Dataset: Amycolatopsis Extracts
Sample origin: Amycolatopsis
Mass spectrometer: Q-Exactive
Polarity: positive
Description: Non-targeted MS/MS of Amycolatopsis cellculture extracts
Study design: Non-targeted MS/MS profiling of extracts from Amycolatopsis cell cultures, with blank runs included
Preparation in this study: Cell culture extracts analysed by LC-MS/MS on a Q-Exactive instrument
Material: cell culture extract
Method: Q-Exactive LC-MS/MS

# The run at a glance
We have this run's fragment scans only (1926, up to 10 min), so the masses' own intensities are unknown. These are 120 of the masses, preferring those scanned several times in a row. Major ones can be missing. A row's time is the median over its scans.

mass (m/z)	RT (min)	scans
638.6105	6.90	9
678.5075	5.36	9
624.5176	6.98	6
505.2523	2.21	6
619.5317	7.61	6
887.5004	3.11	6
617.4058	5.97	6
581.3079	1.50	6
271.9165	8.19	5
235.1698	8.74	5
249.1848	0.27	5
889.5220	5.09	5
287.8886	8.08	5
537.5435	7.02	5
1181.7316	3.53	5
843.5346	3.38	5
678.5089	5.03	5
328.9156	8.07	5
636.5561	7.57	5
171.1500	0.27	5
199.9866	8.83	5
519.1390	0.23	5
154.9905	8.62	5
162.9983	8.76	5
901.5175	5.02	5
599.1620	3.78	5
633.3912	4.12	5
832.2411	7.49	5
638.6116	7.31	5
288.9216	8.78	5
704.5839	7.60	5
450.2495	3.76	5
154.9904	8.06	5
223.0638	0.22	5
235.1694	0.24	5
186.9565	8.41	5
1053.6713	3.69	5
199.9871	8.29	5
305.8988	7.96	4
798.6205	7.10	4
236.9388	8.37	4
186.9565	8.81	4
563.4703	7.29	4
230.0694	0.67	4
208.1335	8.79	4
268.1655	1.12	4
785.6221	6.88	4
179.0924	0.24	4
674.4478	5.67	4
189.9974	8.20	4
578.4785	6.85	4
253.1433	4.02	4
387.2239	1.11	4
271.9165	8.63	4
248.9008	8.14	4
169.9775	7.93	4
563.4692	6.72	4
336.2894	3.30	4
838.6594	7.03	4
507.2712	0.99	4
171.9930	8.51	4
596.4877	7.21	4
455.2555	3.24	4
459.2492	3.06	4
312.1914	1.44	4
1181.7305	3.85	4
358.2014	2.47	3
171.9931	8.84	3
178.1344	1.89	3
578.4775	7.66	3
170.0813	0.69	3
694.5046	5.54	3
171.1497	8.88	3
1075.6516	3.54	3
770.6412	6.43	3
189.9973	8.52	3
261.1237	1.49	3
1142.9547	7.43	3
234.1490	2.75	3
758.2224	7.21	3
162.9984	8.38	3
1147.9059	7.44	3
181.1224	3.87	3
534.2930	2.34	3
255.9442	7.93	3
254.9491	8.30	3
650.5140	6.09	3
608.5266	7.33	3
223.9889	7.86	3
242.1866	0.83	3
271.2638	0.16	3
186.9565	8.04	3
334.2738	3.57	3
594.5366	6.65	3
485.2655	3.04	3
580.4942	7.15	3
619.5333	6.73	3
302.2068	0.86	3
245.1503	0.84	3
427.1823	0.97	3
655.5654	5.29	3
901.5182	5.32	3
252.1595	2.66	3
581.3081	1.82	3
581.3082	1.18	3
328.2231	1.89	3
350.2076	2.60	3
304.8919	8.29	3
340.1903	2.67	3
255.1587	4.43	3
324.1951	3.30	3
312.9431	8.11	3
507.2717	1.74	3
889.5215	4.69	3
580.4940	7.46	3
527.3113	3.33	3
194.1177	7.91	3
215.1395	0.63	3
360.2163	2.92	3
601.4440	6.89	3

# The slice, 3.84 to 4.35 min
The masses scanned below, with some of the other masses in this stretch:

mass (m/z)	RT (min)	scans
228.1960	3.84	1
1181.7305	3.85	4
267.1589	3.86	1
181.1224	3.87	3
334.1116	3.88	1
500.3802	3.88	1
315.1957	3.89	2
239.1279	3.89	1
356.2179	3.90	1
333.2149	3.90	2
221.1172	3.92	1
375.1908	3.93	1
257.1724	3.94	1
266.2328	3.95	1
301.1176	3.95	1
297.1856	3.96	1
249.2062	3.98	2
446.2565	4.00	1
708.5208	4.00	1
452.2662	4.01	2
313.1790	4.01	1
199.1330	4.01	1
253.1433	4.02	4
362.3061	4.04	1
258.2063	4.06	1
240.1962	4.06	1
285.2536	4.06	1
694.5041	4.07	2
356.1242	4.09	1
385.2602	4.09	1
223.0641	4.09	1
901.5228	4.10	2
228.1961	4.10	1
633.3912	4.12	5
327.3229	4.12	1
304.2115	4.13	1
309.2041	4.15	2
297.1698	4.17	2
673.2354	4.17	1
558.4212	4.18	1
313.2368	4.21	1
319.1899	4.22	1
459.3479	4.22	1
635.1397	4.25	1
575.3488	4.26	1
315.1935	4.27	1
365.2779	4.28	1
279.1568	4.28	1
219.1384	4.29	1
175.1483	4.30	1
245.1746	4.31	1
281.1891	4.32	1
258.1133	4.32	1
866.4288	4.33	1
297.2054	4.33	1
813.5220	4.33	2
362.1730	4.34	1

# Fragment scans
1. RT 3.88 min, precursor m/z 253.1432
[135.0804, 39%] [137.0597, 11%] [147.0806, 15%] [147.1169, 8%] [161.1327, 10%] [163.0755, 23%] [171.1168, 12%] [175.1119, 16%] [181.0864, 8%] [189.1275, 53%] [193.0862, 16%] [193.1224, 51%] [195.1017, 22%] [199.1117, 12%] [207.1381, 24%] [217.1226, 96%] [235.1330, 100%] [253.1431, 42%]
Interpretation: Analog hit: 14-Hydroxy-Parthenolide | C=C1C(=O)OC2C1CCC(CO)=CCCC1(C)OC21 | [M+H]+ | delta -12.0000 | -C. Likely C14H20O4, observed as [M+H]+. The formula is firmer than the structure.
Peaks:
- m/z 253.1431 C14H21O4+ precursor
- m/z 235.1330 C14H19O3+
- m/z 217.1226 C14H17O2+
- m/z 207.1381 C13H19O2+
- m/z 199.1117 C14H15O+
- m/z 195.1017 C11H15O3+
- m/z 193.1224 C12H17O2+
- m/z 189.1275 C13H17O+
- m/z 175.1119 C12H15O+
- m/z 171.1168 C13H15+
- m/z 161.1327 C12H17+
- m/z 147.1169 C11H15+
- m/z 147.0806 C10H11O+
- m/z 137.0597 C8H9O2+
- m/z 135.0804 C9H11O+

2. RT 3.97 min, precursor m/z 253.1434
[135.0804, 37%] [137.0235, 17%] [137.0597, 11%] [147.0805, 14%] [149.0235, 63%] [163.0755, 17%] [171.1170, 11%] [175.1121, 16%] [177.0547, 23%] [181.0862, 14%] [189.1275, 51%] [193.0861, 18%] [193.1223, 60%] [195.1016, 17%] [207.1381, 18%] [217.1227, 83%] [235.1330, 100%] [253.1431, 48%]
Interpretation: C14H21O4+; most likely C14H20O4 as [M+H]+. No structure assigned.
Peaks:
- m/z 253.1431 C14H21O4+ precursor
- m/z 235.1330 C14H19O3+
- m/z 217.1227 C14H17O2+
- m/z 207.1381 C13H19O2+
- m/z 195.1016 C11H15O3+
- m/z 193.1223 C12H17O2+
- m/z 193.0861 C11H13O3+
- m/z 189.1275 C13H17O+
- m/z 181.0862 C10H13O3+
- m/z 175.1121 C12H15O+
- m/z 171.1170 C13H15+
- m/z 163.0755 C10H11O2+
- m/z 147.0805 C10H11O+
- m/z 137.0597 C8H9O2+
- m/z 137.0235 C7H5O3+
- m/z 135.0804 C9H11O+

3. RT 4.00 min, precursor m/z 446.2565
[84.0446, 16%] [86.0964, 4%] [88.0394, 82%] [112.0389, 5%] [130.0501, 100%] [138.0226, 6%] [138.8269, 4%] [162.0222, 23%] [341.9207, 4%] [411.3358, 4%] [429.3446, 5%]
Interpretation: Formula candidates: C22H40NO6S+, score 0.52. Assuming C22H40NO6S+: fragment formulas: 162.0222 C5H8NO3S+, 138.0226 C3H8NO3S+, 130.0501 C5H8NO3+, 112.0389 C5H6NO2+, 88.0394 C3H6NO2+, 86.0964 C5H12N+, 84.0446 C4H6NO+.

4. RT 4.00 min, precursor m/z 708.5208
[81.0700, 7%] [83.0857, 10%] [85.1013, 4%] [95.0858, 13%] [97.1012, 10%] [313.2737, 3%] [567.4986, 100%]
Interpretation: Composition C37H75NO9P+; not identified further. Likely class: Glycerophospholipids.
Peaks:
- m/z 567.4986 C35H67O5+
- m/z 97.1012 C7H13+
- m/z 95.0858 C7H11+
- m/z 85.1013 C6H13+
- m/z 83.0857 C6H11+
- m/z 81.0700 C6H9+

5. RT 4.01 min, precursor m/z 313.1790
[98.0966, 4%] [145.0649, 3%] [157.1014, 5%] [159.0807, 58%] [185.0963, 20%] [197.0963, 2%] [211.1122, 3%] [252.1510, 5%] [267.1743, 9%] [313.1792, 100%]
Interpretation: C20H25O3+; most likely C20H24O3 as [M+H]+. No structure assigned.
Ranked candidates:
- 9% C=C(C)c1ccc2c(c1)C(=O)CC1C(C)(C(=O)O)CCCC21C as [M+H]+ (in silico)
- 8% 15-Hydroxy-7-oxodehydroabietic acid, CC(C)(O)c1ccc2c(c1)C(=O)CC1C(C)(C(=O)O)CCCC21C as [M+H-H2O]+
- 83% none of these
Peaks:
- m/z 313.1792 C20H25O3+ precursor
- m/z 267.1743 C19H23O+
- m/z 211.1122 C15H15O+
- m/z 185.0963 C13H13O+
- m/z 159.0807 C11H11O+
- m/z 157.1014 C12H13+
- m/z 145.0649 C10H9O+

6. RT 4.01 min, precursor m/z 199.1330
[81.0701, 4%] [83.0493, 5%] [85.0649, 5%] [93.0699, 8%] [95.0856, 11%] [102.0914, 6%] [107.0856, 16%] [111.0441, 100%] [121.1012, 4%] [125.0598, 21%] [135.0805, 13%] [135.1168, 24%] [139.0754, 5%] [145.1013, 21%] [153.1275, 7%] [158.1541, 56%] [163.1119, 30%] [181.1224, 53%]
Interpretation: C11H19O3+; most likely C11H18O3 as [M+H]+. No structure assigned.
Peaks:
- m/z 181.1224 C11H17O2+
- m/z 163.1119 C11H15O+
- m/z 153.1275 C10H17O+
- m/z 145.1013 C11H13+
- m/z 139.0754 C8H11O2+
- m/z 135.1168 C10H15+
- m/z 135.0805 C9H11O+
- m/z 125.0598 C7H9O2+
- m/z 121.1012 C9H13+
- m/z 111.0441 C6H7O2+
- m/z 107.0856 C8H11+
- m/z 95.0856 C7H11+
- m/z 93.0699 C7H9+
- m/z 85.0649 C5H9O+
- m/z 83.0493 C5H7O+

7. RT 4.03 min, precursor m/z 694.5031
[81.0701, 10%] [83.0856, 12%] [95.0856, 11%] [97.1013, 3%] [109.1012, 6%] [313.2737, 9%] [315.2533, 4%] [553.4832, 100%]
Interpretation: Composition C36H73NO9P+; not identified further. Likely class: Glycerophospholipids.
Peaks:
- m/z 553.4832 C34H65O5+
- m/z 313.2737 C19H37O3+
- m/z 109.1012 C8H13+
- m/z 95.0856 C7H11+
- m/z 83.0856 C6H11+
- m/z 81.0701 C6H9+

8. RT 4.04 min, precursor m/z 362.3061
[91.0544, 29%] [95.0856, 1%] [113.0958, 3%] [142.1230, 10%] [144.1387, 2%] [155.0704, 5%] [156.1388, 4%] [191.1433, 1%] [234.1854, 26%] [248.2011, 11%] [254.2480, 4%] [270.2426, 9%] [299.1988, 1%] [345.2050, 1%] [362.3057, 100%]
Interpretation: Composition C23H40NO2+; not identified further. Likely class: Benzene and substituted derivatives.
Peaks:
- m/z 362.3057 C23H40NO2+ precursor
- m/z 270.2426 C16H32NO2+
- m/z 254.2480 C16H32NO+
- m/z 248.2011 C16H26NO+
- m/z 234.1854 C15H24NO+
- m/z 191.1433 C13H19O+
- m/z 156.1388 C9H18NO+
- m/z 144.1387 C8H18NO+
- m/z 142.1230 C8H16NO+
- m/z 113.0958 C7H13O+
- m/z 95.0856 C7H11+
- m/z 91.0544 C7H7+

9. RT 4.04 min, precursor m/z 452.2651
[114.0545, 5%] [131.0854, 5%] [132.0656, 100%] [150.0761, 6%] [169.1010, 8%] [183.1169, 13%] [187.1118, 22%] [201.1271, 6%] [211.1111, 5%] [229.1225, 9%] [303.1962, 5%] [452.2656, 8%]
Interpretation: Formula candidates: C24H38NO7+, score 0.75. Assuming C24H38NO7+: assigned product ions: 303.1962 C19H27O3+, 229.1225 C15H17O2+, 211.1111 C15H15O+, 201.1271 C14H17O+, 187.1118 C13H15O+, 183.1169 C14H15+, 169.1010 C13H13+, 150.0761 C5H12NO4+, 131.0854 C10H11+.

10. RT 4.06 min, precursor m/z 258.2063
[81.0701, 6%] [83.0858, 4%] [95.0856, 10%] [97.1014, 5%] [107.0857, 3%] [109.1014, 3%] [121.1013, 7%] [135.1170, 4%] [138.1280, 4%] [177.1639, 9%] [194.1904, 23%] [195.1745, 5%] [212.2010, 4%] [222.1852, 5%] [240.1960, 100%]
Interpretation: C14H28NO3+; most likely C14H27NO3 as [M+H]+. No structure assigned. Likely class: Fatty Acyls.
Ranked candidates for C14H27NO3 [M+H]+:
- 12% 14-amino-14-oxotetradecanoic acid, NC(=O)CCCCCCCCCCCCC(=O)O (in silico)
- 6% 14-amino-7-oxotetradecanoic acid, NCCCCCCCC(=O)CCCCCC(=O)O
- 82% none of these
Peaks:
- m/z 240.1960 C14H26NO2+
- m/z 222.1852 C14H24NO+
- m/z 212.2010 C13H26NO+
- m/z 195.1745 C13H23O+
- m/z 194.1904 C13H24N+
- m/z 177.1639 C13H21+
- m/z 138.1280 C9H16N+
- m/z 135.1170 C10H15+
- m/z 121.1013 C9H13+
- m/z 97.1014 C7H13+
- m/z 95.0856 C7H11+
- m/z 83.0858 C6H11+
- m/z 81.0701 C6H9+

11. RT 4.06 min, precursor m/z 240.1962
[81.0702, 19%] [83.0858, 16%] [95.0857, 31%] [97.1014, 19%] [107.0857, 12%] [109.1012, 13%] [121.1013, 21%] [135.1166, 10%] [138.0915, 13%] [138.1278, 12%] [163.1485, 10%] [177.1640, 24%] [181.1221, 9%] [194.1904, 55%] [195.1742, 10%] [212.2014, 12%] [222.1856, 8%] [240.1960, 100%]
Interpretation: Elutes with scan 10, and together they fit one molecule, C14H27NO3, as [M+H]+ there and [M+H-H2O]+ here. So this ion is probably C14H26NO2+.
Peaks:
- m/z 240.1960 C14H26NO2+ precursor
- m/z 222.1856 C14H24NO+
- m/z 212.2014 C13H26NO+
- m/z 195.1742 C13H23O+
- m/z 194.1904 C13H24N+
- m/z 181.1221 C11H17O2+
- m/z 177.1640 C13H21+
- m/z 163.1485 C12H19+
- m/z 138.1278 C9H16N+
- m/z 138.0915 C8H12NO+
- m/z 135.1166 C10H15+
- m/z 121.1013 C9H13+
- m/z 109.1012 C8H13+
- m/z 107.0857 C8H11+
- m/z 97.1014 C7H13+
- m/z 95.0857 C7H11+
- m/z 83.0858 C6H11+
- m/z 81.0702 C6H9+

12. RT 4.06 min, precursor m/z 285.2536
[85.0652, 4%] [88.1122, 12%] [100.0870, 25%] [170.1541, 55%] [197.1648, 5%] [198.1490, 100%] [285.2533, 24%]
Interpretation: Tentatively N,N'-dipentylhexanediamide, CCCCCNC(=O)CCCCC(=O)NCCCCC (C16H32N2O2, [M+H]+). Likely class: Fatty Acyls.
Ranked candidates for C16H32N2O2 [M+H]+:
- 58% N,N'-dipentylhexanediamide, CCCCCNC(=O)CCCCC(=O)NCCCCC
- 6% N,N'-bis(3-methylbutyl)hexanediamide, CC(C)CCNC(=O)CCCCC(=O)NCCC(C)C
- 36% none of these
Peaks:
- m/z 285.2533 C16H33N2O2+ precursor
- m/z 198.1490 C11H20NO2+
- m/z 197.1648 C11H21N2O+
- m/z 170.1541 C10H20NO+
- m/z 88.1122 C5H14N+
- m/z 85.0652 C5H9O+

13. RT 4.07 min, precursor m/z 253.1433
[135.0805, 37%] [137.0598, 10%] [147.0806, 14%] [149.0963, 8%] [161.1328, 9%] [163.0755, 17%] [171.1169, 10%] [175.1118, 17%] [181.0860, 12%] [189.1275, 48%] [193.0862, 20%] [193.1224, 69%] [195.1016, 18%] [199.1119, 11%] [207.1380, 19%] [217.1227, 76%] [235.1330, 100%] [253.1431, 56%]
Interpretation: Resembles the [M+H]+ spectrum of 14-Hydroxy-Parthenolide (C=C1C(=O)OC2C1CCC(CO)=CCCC1(C)OC21, m/z 265.1434); the precursor differs by -C. That gives C14H20O4 ([M+H]+). The link is tentative.
Peaks:
- m/z 253.1431 C14H21O4+ precursor
- m/z 235.1330 C14H19O3+
- m/z 217.1227 C14H17O2+
- m/z 207.1380 C13H19O2+
- m/z 199.1119 C14H15O+
- m/z 195.1016 C11H15O3+
- m/z 193.1224 C12H17O2+
- m/z 189.1275 C13H17O+
- m/z 175.1118 C12H15O+
- m/z 171.1169 C13H15+
- m/z 161.1328 C12H17+
- m/z 149.0963 C10H13O+
- m/z 147.0806 C10H11O+
- m/z 137.0598 C8H9O2+
- m/z 135.0805 C9H11O+

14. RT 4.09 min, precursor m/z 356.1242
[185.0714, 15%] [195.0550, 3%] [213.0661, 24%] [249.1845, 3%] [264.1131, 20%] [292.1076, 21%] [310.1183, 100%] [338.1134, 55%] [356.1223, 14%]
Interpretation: C18H18N3O5+; most likely C18H17N3O5 as [M+H]+. No structure assigned.
Peaks:
- m/z 356.1223 C18H18N3O5+ precursor
- m/z 338.1134 C18H16N3O4+
- m/z 310.1183 C17H16N3O3+
- m/z 292.1076 C17H14N3O2+
- m/z 264.1131 C16H14N3O+
- m/z 213.0661 C12H9N2O2+
- m/z 185.0714 C11H9N2O+

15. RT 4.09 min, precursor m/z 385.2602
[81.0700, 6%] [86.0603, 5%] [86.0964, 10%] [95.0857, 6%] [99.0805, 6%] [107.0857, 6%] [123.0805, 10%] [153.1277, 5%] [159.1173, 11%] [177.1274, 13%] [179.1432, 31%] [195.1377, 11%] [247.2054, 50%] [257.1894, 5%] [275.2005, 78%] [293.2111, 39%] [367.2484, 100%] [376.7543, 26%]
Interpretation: Mass differences fit H2O to 367.2484. By mass alone: 159.1173 C12H15+, 153.1277 C10H17O+, 107.0857 C8H11+, 95.0857 C7H11+, 86.0964 C5H12N+, 86.0603 C4H8NO+, 81.0700 C6H9+. Formula candidates: C22H33N4O2+, score 0.37.

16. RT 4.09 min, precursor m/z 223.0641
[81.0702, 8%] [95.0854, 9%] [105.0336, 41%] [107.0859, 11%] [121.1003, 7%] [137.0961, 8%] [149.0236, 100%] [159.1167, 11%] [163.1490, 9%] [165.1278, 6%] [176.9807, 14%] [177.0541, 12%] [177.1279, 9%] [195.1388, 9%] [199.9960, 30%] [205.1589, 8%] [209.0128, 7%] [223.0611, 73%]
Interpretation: By mass alone: 107.0859 C8H11+, 95.0854 C7H11+, 81.0702 C6H9+.

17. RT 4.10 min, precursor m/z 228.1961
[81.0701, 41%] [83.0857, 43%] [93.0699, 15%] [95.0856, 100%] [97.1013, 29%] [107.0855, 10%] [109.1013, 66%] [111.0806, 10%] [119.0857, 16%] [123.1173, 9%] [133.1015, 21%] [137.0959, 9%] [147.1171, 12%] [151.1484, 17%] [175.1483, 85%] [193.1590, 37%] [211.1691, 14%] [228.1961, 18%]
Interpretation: Composition C13H26NO2+; not identified further. Likely class: Fatty Acyls.
Peaks:
- m/z 228.1961 C13H26NO2+ precursor
- m/z 211.1691 C13H23O2+
- m/z 193.1590 C13H21O+
- m/z 175.1483 C13H19+
- m/z 151.1484 C11H19+
- m/z 147.1171 C11H15+
- m/z 133.1015 C10H13+
- m/z 123.1173 C9H15+
- m/z 119.0857 C9H11+
- m/z 111.0806 C7H11O+
- m/z 109.1013 C8H13+
- m/z 107.0855 C8H11+
- m/z 97.1013 C7H13+
- m/z 95.0856 C7H11+
- m/z 93.0699 C7H9+
- m/z 83.0857 C6H11+
- m/z 81.0701 C6H9+

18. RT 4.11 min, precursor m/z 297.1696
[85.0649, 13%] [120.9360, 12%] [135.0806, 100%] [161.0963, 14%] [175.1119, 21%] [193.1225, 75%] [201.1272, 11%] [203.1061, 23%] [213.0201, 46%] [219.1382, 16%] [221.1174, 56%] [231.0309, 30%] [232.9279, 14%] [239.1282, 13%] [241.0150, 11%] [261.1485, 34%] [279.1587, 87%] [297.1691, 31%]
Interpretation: C16H25O5+; most likely C16H24O5 as [M+H]+. No structure assigned.
Peaks:
- m/z 297.1691 C16H25O5+ precursor
- m/z 279.1587 C16H23O4+
- m/z 261.1485 C16H21O3+
- m/z 239.1282 C13H19O4+
- m/z 221.1174 C13H17O3+
- m/z 219.1382 C14H19O2+
- m/z 203.1061 C13H15O2+
- m/z 201.1272 C14H17O+
- m/z 193.1225 C12H17O2+
- m/z 175.1119 C12H15O+
- m/z 161.0963 C11H13O+
- m/z 135.0806 C9H11O+
- m/z 85.0649 C5H9O+

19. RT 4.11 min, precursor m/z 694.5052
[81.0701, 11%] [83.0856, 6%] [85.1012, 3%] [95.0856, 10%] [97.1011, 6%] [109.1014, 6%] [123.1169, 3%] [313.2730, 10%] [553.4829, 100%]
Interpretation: Composition C36H73NO9P+; not identified further. Likely class: Glycerophospholipids.
Peaks:
- m/z 553.4829 C34H65O5+
- m/z 313.2730 C19H37O3+
- m/z 109.1014 C8H13+
- m/z 97.1011 C7H13+
- m/z 95.0856 C7H11+
- m/z 83.0856 C6H11+
- m/z 81.0701 C6H9+

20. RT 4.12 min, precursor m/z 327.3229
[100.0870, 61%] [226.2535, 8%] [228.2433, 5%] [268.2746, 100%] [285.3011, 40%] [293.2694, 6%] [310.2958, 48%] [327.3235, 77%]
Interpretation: C17H39N6+; most likely C17H38N6 as [M+H]+. No structure assigned.
Ranked candidates for C17H38N6 [M+H]+:
- 9% 1-[3-(diaminomethylideneamino)propyl]-1-dodecylguanidine, CCCCCCCCCCCCN(CCCN=C(N)N)C(=N)N
- 4% N=C(N)NCCCCCCCCCCCCCCCN=C(N)N (in silico)
- 87% none of these
Peaks:
- m/z 327.3235 C17H39N6+ precursor
- m/z 310.2958 C17H36N5+
- m/z 285.3011 C16H37N4+
- m/z 268.2746 C16H34N3+
- m/z 228.2433 C13H30N3+
- m/z 100.0870 C4H10N3+

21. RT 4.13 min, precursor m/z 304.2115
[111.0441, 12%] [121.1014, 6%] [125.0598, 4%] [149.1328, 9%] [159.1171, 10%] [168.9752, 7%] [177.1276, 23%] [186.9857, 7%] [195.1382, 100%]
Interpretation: Formula candidates: C15H30NO5+, score 0.80. Assuming C15H30NO5+: fragments: 195.1382 C12H19O2+, 177.1276 C12H17O+, 159.1171 C12H15+, 149.1328 C11H17+, 125.0598 C7H9O2+, 121.1014 C9H13+, 111.0441 C6H7O2+.

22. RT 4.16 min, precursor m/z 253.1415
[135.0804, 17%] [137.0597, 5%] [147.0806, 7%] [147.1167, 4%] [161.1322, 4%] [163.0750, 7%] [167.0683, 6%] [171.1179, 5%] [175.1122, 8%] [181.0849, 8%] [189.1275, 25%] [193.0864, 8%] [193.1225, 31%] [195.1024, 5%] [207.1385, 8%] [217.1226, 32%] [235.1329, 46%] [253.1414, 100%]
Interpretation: Tentative composition C12H22NaO4+. The call may need more than this one scan.

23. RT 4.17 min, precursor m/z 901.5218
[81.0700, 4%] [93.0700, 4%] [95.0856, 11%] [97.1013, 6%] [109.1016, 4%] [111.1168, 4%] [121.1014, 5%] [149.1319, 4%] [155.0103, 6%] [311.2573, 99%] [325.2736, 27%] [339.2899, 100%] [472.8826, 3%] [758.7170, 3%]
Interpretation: C43H83O15P2+; most likely C43H82O15P2 as [M+H]+. No structure assigned. Likely class: Glycerophospholipids.
Ranked candidates for C43H82O15P2 [M+H]+:
- 22% CCCCCCC=CCCCCCCCC(=O)OCC(O)COP(=O)(O)OCC(O)COP(=O)(O)OCC(O)COC(=O)CCCCCCCC=CCCCCCCCC
- 78% none of these
Peaks:
- m/z 339.2899 C21H39O3+
- m/z 325.2736 C20H37O3+
- m/z 311.2573 C19H35O3+
- m/z 155.0103 C3H8O5P+
- m/z 121.1014 C9H13+
- m/z 97.1013 C7H13+
- m/z 95.0856 C7H11+
- m/z 93.0700 C7H9+
- m/z 81.0700 C6H9+

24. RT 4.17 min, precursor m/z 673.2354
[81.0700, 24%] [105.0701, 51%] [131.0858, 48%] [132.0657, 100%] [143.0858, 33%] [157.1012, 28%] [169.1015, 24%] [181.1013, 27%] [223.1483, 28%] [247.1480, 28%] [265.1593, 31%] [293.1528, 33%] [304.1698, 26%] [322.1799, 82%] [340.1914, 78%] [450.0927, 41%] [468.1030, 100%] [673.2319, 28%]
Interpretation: Formula candidates: C22H45N2O19S+, score 0.85. Assuming C22H45N2O19S+: assigned ions: 468.1030 C13H26NO15S+, 450.0927 C13H24NO14S+, 340.1914 C21H26NO3+, 322.1799 C21H24NO2+, 304.1698 C21H22NO+, 169.1015 C13H13+, 157.1012 C12H13+, 143.0858 C11H11+, 132.0657 C5H10NO3+, 131.0858 C10H11+, 105.0701 C8H9+, 81.0700 C6H9+.

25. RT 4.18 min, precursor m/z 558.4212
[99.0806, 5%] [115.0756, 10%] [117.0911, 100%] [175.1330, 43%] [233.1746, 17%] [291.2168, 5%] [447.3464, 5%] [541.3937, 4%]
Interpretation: Tentatively PPG (9), CC(O)COC(C)COC(C)COC(C)COC(C)COC(C)COC(C)COC(C)COC(C)CO (C27H56O10, [M+NH4]+). Likely class: Organooxygen compounds.
Ranked candidates for C27H56O10 [M+NH4]+:
- 67% PPG (9), CC(O)COC(C)COC(C)COC(C)COC(C)COC(C)COC(C)COC(C)COC(C)CO
- 33% none of these
Peaks:
- m/z 541.3937 C27H57O10+
- m/z 291.2168 C15H31O5+
- m/z 233.1746 C12H25O4+
- m/z 175.1330 C9H19O3+
- m/z 117.0911 C6H13O2+
- m/z 115.0756 C6H11O2+
- m/z 99.0806 C6H11O+

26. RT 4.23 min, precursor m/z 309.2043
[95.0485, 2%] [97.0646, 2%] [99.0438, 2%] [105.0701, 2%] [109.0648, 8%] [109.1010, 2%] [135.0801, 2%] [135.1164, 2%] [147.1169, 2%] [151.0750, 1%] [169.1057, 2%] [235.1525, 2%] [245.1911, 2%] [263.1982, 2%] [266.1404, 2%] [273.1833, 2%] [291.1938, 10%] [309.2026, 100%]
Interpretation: Tentative composition C16H30NaO4+.
Peaks:
- m/z 309.2026 C16H30NaO4+ precursor
- m/z 291.1938 C16H28NaO3+
- m/z 263.1982 C15H28NaO2+
- m/z 151.0750 C9H11O2+
- m/z 147.1169 C11H15+
- m/z 135.1164 C10H15+
- m/z 135.0801 C9H11O+
- m/z 109.1010 C8H13+
- m/z 109.0648 C7H9O+
- m/z 105.0701 C8H9+
- m/z 99.0438 C5H7O2+
- m/z 97.0646 C6H9O+
- m/z 95.0485 C6H7O+

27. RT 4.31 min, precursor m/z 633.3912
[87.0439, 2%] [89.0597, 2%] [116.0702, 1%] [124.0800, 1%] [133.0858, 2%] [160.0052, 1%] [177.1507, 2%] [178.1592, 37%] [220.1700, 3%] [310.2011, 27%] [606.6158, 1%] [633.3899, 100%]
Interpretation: By mass alone: 89.0597 C4H9O2+, 87.0439 C4H7O2+. Formula candidates: C38H53N2O6+, score 0.11.

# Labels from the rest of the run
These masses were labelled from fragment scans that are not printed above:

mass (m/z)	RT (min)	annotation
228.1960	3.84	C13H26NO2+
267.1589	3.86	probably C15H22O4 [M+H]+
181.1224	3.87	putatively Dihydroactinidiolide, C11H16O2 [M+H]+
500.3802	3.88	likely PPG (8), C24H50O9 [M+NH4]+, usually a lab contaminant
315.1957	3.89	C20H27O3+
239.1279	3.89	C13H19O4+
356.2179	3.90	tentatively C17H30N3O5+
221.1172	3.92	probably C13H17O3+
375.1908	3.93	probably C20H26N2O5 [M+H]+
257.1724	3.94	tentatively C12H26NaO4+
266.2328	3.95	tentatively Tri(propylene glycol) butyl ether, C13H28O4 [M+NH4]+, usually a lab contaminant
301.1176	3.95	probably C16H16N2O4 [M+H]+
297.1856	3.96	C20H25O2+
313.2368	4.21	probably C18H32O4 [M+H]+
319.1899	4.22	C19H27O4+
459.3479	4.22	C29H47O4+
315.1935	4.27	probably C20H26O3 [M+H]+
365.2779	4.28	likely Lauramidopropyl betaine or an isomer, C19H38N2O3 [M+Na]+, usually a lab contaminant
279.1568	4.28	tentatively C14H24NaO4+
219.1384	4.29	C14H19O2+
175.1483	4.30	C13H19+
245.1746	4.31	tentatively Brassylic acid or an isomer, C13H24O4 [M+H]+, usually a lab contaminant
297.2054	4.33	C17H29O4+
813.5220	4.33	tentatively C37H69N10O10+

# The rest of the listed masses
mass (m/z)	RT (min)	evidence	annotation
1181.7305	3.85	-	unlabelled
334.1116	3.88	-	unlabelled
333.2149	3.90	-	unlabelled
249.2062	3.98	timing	probably [M+H]+ of the molecule that gives 266.2328 (tentatively Tri(propylene glycol) butyl ether), usually a lab contaminant
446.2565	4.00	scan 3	unlabelled
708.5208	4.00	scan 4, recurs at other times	C37H75NO9P+ (perhaps background, or a peak's tail)
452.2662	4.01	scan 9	unlabelled
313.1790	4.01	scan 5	probably C20H24O3 [M+H]+
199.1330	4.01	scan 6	probably C11H18O3 [M+H]+
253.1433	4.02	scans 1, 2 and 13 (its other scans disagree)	probably C14H20O4 [M+H]+
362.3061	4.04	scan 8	C23H40NO2+
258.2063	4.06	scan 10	probably C14H27NO3 [M+H]+
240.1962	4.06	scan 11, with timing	probably [M+H-H2O]+ of the molecule that gives 258.2063 (C14H27NO3)
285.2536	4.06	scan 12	tentatively N,N'-dipentylhexanediamide, C16H32N2O2 [M+H]+, usually a lab contaminant
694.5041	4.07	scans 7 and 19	C36H73NO9P+
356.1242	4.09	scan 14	probably C18H17N3O5 [M+H]+
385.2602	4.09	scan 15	unlabelled
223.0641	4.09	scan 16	unlabelled
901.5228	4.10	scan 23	probably C43H82O15P2 [M+H]+
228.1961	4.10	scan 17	C13H26NO2+
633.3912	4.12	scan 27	unlabelled
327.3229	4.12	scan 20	probably C17H38N6 [M+H]+
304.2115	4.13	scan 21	unlabelled
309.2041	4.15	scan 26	tentatively C16H30NaO4+
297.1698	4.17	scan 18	probably C16H24O5 [M+H]+
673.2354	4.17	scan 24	unlabelled
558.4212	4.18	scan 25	tentatively PPG (9), C27H56O10 [M+NH4]+, usually a lab contaminant
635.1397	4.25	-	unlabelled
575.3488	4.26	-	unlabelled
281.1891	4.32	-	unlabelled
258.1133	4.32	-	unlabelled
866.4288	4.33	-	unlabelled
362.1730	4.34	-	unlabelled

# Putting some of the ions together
- At 3.95 min, 2 masses probably come from one molecule, tentatively Tri(propylene glycol) butyl ether (C13H28O4), usually a lab contaminant: 266.2328 [M+NH4]+ and 249.2062 [M+H]+.
- At 4.06 min, 2 masses probably come from one molecule, C14H27NO3: 258.2063 [M+H]+ and 240.1962 [M+H-H2O]+.